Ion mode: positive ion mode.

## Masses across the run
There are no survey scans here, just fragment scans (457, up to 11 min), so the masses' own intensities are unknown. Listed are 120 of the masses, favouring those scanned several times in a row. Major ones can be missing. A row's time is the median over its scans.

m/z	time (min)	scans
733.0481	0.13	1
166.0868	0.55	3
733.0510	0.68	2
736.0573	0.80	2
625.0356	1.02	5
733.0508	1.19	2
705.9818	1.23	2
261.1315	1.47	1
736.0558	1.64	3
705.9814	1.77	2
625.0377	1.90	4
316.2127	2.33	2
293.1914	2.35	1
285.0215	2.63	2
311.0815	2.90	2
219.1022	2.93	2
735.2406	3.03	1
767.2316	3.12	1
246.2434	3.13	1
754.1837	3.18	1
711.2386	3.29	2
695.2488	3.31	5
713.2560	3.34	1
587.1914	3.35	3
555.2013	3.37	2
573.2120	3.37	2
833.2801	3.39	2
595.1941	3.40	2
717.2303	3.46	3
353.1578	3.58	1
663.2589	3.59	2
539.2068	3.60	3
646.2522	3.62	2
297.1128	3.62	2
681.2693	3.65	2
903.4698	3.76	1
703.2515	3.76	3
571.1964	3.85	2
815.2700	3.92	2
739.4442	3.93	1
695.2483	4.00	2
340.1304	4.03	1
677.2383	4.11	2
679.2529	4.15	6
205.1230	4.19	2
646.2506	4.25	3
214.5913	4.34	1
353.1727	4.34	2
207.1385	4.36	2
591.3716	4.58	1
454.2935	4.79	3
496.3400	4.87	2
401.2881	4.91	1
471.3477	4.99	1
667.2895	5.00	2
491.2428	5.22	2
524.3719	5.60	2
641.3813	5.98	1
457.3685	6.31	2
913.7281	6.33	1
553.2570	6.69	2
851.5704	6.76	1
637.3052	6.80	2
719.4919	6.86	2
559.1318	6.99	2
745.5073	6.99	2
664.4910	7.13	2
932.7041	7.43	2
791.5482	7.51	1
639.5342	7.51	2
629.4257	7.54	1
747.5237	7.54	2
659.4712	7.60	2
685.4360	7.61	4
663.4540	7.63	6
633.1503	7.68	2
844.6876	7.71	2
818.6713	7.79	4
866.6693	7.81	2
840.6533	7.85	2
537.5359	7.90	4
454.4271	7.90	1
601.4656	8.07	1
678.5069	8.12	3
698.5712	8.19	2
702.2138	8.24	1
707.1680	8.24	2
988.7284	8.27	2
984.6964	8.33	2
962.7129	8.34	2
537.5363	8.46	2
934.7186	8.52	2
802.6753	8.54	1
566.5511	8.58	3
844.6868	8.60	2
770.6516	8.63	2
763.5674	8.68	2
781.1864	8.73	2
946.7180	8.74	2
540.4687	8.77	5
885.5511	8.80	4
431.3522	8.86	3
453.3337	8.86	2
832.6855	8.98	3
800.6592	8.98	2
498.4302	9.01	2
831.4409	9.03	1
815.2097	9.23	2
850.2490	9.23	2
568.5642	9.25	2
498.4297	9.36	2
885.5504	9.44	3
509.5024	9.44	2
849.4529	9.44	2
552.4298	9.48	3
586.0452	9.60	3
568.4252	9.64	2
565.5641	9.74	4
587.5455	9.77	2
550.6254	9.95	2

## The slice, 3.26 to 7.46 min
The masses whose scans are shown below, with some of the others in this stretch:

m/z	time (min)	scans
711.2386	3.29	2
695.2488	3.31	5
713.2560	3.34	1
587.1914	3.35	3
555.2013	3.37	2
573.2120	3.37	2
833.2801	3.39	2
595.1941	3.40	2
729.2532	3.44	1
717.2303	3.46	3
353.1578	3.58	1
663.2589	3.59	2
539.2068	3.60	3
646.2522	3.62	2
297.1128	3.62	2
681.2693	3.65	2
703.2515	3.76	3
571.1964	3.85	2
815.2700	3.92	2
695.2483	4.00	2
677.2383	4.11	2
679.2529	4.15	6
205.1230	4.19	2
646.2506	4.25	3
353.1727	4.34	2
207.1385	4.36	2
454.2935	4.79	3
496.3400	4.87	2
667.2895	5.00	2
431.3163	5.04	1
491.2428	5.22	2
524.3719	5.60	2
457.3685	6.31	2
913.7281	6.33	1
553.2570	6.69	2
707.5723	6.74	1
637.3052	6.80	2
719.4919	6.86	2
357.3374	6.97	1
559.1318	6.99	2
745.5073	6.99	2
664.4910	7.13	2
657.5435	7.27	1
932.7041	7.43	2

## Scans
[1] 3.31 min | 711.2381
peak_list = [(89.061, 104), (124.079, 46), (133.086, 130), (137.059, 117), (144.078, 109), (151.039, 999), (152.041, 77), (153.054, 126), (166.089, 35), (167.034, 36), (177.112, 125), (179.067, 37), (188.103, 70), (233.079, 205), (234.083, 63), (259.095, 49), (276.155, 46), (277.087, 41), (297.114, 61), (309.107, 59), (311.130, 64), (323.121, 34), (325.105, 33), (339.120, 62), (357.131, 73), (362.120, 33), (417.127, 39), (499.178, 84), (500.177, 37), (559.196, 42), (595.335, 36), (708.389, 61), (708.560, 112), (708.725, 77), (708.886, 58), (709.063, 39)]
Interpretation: Low-mass fragments fit 144.078 C5H10N3O2+, 133.086 C6H13O3+. Formula: undetermined. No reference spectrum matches.

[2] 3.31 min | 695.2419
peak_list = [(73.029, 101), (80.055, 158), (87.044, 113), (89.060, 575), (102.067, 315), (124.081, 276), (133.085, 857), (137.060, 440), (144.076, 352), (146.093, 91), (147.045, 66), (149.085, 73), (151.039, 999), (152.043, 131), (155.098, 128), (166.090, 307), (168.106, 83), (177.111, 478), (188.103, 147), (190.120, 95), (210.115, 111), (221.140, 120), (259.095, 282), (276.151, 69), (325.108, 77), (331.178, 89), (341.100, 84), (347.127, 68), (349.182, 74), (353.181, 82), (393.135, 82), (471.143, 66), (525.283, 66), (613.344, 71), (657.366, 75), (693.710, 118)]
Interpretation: Low-mass fragments fit 146.093 C5H12N3O2+, 89.060 C4H9O2+, 87.044 C4H7O2+. Formula: undetermined. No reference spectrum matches.

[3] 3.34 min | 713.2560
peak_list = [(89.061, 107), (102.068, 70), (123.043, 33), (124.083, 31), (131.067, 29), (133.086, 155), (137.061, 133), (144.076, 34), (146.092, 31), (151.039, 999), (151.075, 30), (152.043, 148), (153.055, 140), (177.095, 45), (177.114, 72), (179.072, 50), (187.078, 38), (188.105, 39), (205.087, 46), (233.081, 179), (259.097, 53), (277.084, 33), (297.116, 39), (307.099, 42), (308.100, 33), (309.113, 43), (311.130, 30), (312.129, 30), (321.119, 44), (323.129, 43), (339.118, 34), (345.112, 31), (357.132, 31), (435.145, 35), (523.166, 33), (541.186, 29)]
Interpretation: Low-mass fragments fit 151.039 C8H7O3+, 137.061 C8H9O2+, 89.061 C4H9O2+. Formula: undetermined. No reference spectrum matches.

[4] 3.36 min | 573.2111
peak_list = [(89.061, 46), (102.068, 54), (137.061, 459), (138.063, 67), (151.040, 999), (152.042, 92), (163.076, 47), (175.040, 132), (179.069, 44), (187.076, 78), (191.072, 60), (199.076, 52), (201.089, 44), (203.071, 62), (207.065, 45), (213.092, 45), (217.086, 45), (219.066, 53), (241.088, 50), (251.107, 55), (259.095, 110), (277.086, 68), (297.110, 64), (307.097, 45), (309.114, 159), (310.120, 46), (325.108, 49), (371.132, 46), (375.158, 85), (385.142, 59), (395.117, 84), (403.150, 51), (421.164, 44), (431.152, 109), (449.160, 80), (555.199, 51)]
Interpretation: Tentative composition C33H33O9+. (p = 0.75).
Assigned peaks: 431.152: C26H23O6+; 325.108: C19H17O5+; 309.114: C19H17O4+; 307.097: C19H15O4+; 251.107: C17H15O2+; 241.088: C15H13O3+; 219.066: C12H11O4+; 217.086: C13H13O3+; 213.092: C14H13O2+; 203.071: C12H11O3+; 199.076: C13H11O2+; 187.076: C12H11O2+; 175.040: C10H7O3+; 163.076: C10H11O2+; 151.040: C8H7O3+; 137.061: C8H9O2+

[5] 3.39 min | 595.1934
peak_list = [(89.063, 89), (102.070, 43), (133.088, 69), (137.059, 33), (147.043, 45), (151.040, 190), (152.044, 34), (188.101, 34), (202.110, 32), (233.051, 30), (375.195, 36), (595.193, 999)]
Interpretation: Tentative composition C33H32NaO9+. This ion alone may not settle the call.

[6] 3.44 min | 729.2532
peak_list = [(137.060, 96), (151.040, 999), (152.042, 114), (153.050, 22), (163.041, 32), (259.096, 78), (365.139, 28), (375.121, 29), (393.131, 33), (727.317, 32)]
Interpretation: Ion C40H41O13+, likely [M+H]+ of C40H40O13; structure open. (p = 0.85).
Assigned peaks: 151.040: C8H7O3+; 137.060: C8H9O2+

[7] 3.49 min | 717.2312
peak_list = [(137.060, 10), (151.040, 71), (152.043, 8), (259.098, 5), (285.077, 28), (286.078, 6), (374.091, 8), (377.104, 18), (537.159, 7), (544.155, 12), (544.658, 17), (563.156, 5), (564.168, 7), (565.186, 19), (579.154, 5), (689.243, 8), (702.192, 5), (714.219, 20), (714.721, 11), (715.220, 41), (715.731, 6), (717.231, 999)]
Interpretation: Ion formula C40H38NaO11+; adduct and structure open. This ion alone may not settle the call. (p = 0.93).
Assigned peaks: 717.231: C40H38NaO11+ precursor; 565.186: C32H30NaO8+; 544.155: C34H24O7+•; 537.159: C32H25O8+; 377.104: C22H17O6+; 285.077: C16H13O5+; 259.098: C15H15O4+; 151.040: C8H7O3+; 137.060: C8H9O2+

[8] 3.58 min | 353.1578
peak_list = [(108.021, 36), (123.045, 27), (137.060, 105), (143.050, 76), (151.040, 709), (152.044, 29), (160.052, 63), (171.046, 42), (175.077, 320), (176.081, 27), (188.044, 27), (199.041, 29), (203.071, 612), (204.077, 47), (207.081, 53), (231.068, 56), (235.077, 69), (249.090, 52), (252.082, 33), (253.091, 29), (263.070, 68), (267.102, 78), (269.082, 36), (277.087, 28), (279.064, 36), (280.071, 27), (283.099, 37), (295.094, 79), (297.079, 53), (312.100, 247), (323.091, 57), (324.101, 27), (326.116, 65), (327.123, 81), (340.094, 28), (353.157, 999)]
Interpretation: Reads as calcium adduct ion (CaC16H29N2O2S+). (p = 0.52)

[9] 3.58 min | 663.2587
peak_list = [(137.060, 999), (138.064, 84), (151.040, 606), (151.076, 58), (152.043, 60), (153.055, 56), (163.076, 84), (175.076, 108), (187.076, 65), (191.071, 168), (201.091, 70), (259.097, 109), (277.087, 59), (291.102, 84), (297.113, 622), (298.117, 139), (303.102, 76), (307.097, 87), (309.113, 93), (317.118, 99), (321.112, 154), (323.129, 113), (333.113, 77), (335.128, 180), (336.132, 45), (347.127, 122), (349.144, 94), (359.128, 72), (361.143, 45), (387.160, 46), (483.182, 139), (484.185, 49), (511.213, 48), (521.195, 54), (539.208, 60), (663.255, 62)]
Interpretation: Tentative composition C40H39O9+. (p = 0.59).
Assigned peaks: 663.255: C40H39O9+ precursor; 539.208: C33H31O7+; 511.213: C32H31O6+; 483.182: C30H27O6+; 387.160: C25H23O4+; 359.128: C23H19O4+; 335.128: C21H19O4+; 333.113: C21H17O4+; 323.129: C20H19O4+; 317.118: C21H17O3+; 309.113: C19H17O4+; 303.102: C20H15O3+; 297.113: C18H17O4+; 291.102: C19H15O3+; 277.087: C18H13O3+; 259.097: C15H15O4+; 191.071: C11H11O3+; 187.076: C12H11O2+; 175.076: C11H11O2+; 163.076: C10H11O2+; 153.055: C8H9O3+; 151.076: C9H11O2+; 151.040: C8H7O3+; 137.060: C8H9O2+

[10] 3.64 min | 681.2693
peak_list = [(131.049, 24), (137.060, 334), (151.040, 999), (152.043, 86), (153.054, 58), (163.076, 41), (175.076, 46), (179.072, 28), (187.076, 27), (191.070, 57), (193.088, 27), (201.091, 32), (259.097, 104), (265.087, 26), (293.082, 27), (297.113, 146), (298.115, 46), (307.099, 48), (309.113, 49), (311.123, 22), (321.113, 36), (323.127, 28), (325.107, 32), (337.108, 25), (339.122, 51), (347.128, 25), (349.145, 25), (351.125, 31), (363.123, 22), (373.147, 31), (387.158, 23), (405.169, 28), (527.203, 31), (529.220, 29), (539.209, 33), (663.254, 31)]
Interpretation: [M+H]+ of C40H40O10; best candidate, uncertain: Ramonanin B, (rel)-, C=C1C(c2ccc(O)c(OC)c2)OC(c2ccc(O)c(OC)c2)C12CCC1=C(C2)C(c2ccc(O)c(OC)c2)OC1c1ccc(O)c(OC)c1. (p = 0.68).
Structure candidates for C40H40O10 [M+H]+, most likely first: Ramonanin B, (rel)-, C=C1C(c2ccc(O)c(OC)c2)OC(c2ccc(O)c(OC)c2)C12CCC1=C(C2)C(c2ccc(O)c(OC)c2)OC1c1ccc(O)c(OC)c1 0.68; none of these 0.32
Assigned peaks: 309.113: C19H17O4+; 297.113: C18H17O4+; 175.076: C11H11O2+; 163.076: C10H11O2+; 151.040: C8H7O3+; 137.060: C8H9O2+

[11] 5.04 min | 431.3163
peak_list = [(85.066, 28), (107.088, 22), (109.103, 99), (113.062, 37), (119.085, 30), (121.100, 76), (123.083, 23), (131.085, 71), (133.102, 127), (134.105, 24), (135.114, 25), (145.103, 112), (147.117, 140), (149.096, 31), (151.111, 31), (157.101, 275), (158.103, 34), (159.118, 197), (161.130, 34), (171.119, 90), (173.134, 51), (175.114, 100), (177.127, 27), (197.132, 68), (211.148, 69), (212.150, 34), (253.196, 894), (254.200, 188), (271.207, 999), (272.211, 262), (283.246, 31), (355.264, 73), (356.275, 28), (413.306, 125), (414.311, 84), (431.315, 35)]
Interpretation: Ion C27H43O4+, likely [M+H]+ of C27H42O4; structure open. (p = 0.97).
Assigned peaks: 431.315: C27H43O4+ precursor; 413.306: C27H41O3+ (loss of H2O); 355.264: C24H35O2+ (loss of C3H8O2); 271.207: C19H27O+; 253.196: C19H25+; 159.118: C12H15+; 157.101: C12H13+; 147.117: C11H15+; 145.103: C11H13+; 133.102: C10H13+; 109.103: C8H13+

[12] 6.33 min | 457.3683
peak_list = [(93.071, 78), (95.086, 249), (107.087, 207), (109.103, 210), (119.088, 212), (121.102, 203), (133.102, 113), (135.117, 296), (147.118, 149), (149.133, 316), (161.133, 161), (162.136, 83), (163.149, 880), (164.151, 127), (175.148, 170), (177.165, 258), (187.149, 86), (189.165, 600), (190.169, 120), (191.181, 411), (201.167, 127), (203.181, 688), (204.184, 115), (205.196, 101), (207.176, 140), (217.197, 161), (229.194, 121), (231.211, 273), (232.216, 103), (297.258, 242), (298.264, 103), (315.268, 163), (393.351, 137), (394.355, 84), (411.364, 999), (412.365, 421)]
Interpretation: Ion C30H49O3+, likely [M+H]+ of C30H48O3; structure open. (p = 0.94).
Assigned peaks: 411.364: C29H47O+ (loss of CH2O2); 231.211: C17H27+; 217.197: C16H25+; 207.176: C14H23O+; 205.196: C15H25+; 203.181: C15H23+; 191.181: C14H23+; 189.165: C14H21+; 187.149: C14H19+; 177.165: C13H21+; 175.148: C13H19+; 163.149: C12H19+; 161.133: C12H17+; 149.133: C11H17+; 147.118: C11H15+; 135.117: C10H15+; 133.102: C10H13+; 121.102: C9H13+; 107.087: C8H11+; 95.086: C7H11+; 93.071: C7H9+

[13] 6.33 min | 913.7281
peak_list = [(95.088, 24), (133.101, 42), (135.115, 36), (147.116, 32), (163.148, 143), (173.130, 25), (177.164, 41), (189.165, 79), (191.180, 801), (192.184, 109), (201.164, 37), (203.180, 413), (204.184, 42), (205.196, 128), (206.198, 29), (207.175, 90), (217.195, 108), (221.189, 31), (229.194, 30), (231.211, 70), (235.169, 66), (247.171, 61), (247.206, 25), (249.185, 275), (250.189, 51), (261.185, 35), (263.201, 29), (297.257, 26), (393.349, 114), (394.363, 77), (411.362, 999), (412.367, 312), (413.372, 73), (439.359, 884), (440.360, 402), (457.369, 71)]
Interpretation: Comes out with scan 12, and the two masses fit one molecule, C30H48O3, as [M+H]+ there and [2M+H]+ here. That would make the ion C60H97O6+.
Assigned peaks: 457.369: C30H49O3+; 439.359: C30H47O2+; 249.185: C16H25O2+; 247.171: C16H23O2+; 231.211: C17H27+; 217.195: C16H25+; 207.175: C14H23O+; 205.196: C15H25+; 203.180: C15H23+; 191.180: C14H23+; 189.165: C14H21+; 177.164: C13H21+; 163.148: C12H19+; 133.101: C10H13+

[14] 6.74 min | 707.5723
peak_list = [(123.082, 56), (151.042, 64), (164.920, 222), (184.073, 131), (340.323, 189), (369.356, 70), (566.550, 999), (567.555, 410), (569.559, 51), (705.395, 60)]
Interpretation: Ion formula C38H80N2O7P+; adduct and structure open.

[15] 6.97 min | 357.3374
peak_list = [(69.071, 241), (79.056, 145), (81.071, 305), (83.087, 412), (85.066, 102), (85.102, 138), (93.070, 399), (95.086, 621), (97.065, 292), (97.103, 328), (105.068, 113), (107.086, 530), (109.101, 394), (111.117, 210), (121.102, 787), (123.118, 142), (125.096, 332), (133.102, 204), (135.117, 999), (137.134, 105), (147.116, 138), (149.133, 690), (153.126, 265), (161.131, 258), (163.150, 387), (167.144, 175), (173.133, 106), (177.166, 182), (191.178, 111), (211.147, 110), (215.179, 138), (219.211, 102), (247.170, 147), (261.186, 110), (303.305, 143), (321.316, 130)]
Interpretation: Ion C22H45O3+, likely [M+H]+ of C22H44O3; structure open. (p = 0.96).
Structure candidates for C22H44O3 [M+H]+, most likely first: 22-hydroxydocosanoate, O=C(O)CCCCCCCCCCCCCCCCCCCCCO 0.35; 9-hydroxydocosanoic acid, CCCCCCCCCCCCCC(O)CCCCCCCC(=O)O 0.07; none of these 0.58
Assigned peaks: 321.316: C22H41O+ (loss of 2 H2O); 167.144: C11H19O+; 163.150: C12H19+; 149.133: C11H17+; 137.134: C10H17+; 135.117: C10H15+; 133.102: C10H13+; 125.096: C8H13O+; 123.118: C9H15+; 121.102: C9H13+; 111.117: C8H15+; 109.101: C8H13+; 107.086: C8H11+; 97.065: C6H9O+; 95.086: C7H11+; 93.070: C7H9+; 85.102: C6H13+; 85.066: C5H9O+; 81.071: C6H9+; 69.071: C5H9+

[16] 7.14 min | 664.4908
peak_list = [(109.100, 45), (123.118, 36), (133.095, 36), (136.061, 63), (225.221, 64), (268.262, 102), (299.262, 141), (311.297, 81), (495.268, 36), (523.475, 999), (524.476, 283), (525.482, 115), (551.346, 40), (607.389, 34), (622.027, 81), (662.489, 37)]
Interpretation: Level 3: PE 30:0 | C35H70NO8P | [M+H]+.
Assigned peaks: 523.475: C33H63O4+; 311.297: C20H39O2+; 299.262: C21H33N+•; 136.061: C4H10NO4+

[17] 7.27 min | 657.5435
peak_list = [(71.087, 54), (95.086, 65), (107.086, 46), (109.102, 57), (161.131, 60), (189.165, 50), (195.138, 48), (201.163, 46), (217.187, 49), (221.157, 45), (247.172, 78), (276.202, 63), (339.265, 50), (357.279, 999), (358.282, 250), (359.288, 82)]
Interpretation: Low-mass fragments fit 109.102 C8H13+, 95.086 C7H11+. Formula: undetermined. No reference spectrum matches.

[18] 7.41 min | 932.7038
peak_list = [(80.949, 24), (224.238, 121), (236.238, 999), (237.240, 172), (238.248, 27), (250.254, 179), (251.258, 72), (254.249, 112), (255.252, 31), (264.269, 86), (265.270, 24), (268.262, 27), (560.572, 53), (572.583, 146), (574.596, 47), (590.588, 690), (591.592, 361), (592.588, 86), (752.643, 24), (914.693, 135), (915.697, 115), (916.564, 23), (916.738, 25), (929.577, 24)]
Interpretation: Lipid Hex2Cer 39:1;O2 (C51H97NO13, [M+H]+); chains and positions are not fixed. (p = 0.95).
Assigned peaks: 590.588: C39H76NO2+; 574.596: C39H76NO+; 264.269: C18H34N+; 254.249: C16H32NO+; 250.254: C17H32N+; 236.238: C16H30N+; 224.238: C15H30N+

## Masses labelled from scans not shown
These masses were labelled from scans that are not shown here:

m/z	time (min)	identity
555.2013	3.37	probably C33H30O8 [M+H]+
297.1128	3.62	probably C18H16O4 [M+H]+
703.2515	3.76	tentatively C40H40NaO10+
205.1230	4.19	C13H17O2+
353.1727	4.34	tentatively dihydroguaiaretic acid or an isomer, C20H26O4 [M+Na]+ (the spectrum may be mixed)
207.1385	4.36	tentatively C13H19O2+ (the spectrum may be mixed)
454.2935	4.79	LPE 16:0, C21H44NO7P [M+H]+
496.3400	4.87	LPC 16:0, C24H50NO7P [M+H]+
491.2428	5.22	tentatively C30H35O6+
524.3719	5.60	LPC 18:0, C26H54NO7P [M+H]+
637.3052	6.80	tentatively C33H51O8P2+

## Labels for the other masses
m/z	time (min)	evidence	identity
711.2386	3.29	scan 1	no label
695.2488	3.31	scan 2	no label
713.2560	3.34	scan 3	no label
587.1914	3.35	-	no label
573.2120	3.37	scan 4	tentatively C33H33O9+
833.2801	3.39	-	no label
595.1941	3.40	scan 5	tentatively C33H32NaO9+
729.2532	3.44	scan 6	probably C40H40O13 [M+H]+
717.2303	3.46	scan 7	probably C40H38NaO11+
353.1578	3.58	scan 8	probably a calcium adduct ion
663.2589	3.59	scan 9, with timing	probably [M+H-H2O]+ of the molecule that gives 681.2693 (tentatively Ramonanin B, (rel)-)
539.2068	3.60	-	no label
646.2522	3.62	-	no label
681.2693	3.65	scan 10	tentatively Ramonanin B, (rel)-, C40H40O10 [M+H]+
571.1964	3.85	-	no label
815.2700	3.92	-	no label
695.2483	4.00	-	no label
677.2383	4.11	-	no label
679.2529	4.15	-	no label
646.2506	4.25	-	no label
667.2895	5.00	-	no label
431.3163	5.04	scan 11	probably C27H42O4 [M+H]+
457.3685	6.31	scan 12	probably C30H48O3 [M+H]+
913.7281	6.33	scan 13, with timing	probably [2M+H]+ of the molecule that gives 457.3685 (C30H48O3)
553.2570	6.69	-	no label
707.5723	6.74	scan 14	probably C38H80N2O7P+
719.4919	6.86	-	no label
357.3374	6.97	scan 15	probably C22H44O3 [M+H]+
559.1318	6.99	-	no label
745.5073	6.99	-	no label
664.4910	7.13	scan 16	PE 30:0, C35H70NO8P [M+H]+
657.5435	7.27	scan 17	no label
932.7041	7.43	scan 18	Hex2Cer 39:1;O2, C51H97NO13 [M+H]+

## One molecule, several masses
- At 3.65 min, 2 masses probably come from one molecule, tentatively Ramonanin B, (rel)- (C40H40O10): 681.2693 [M+H]+ and 663.2589 [M+H-H2O]+.
- At 6.31 min, 2 masses probably come from one molecule, C30H48O3: 457.3685 [M+H]+ and 913.7281 [2M+H]+.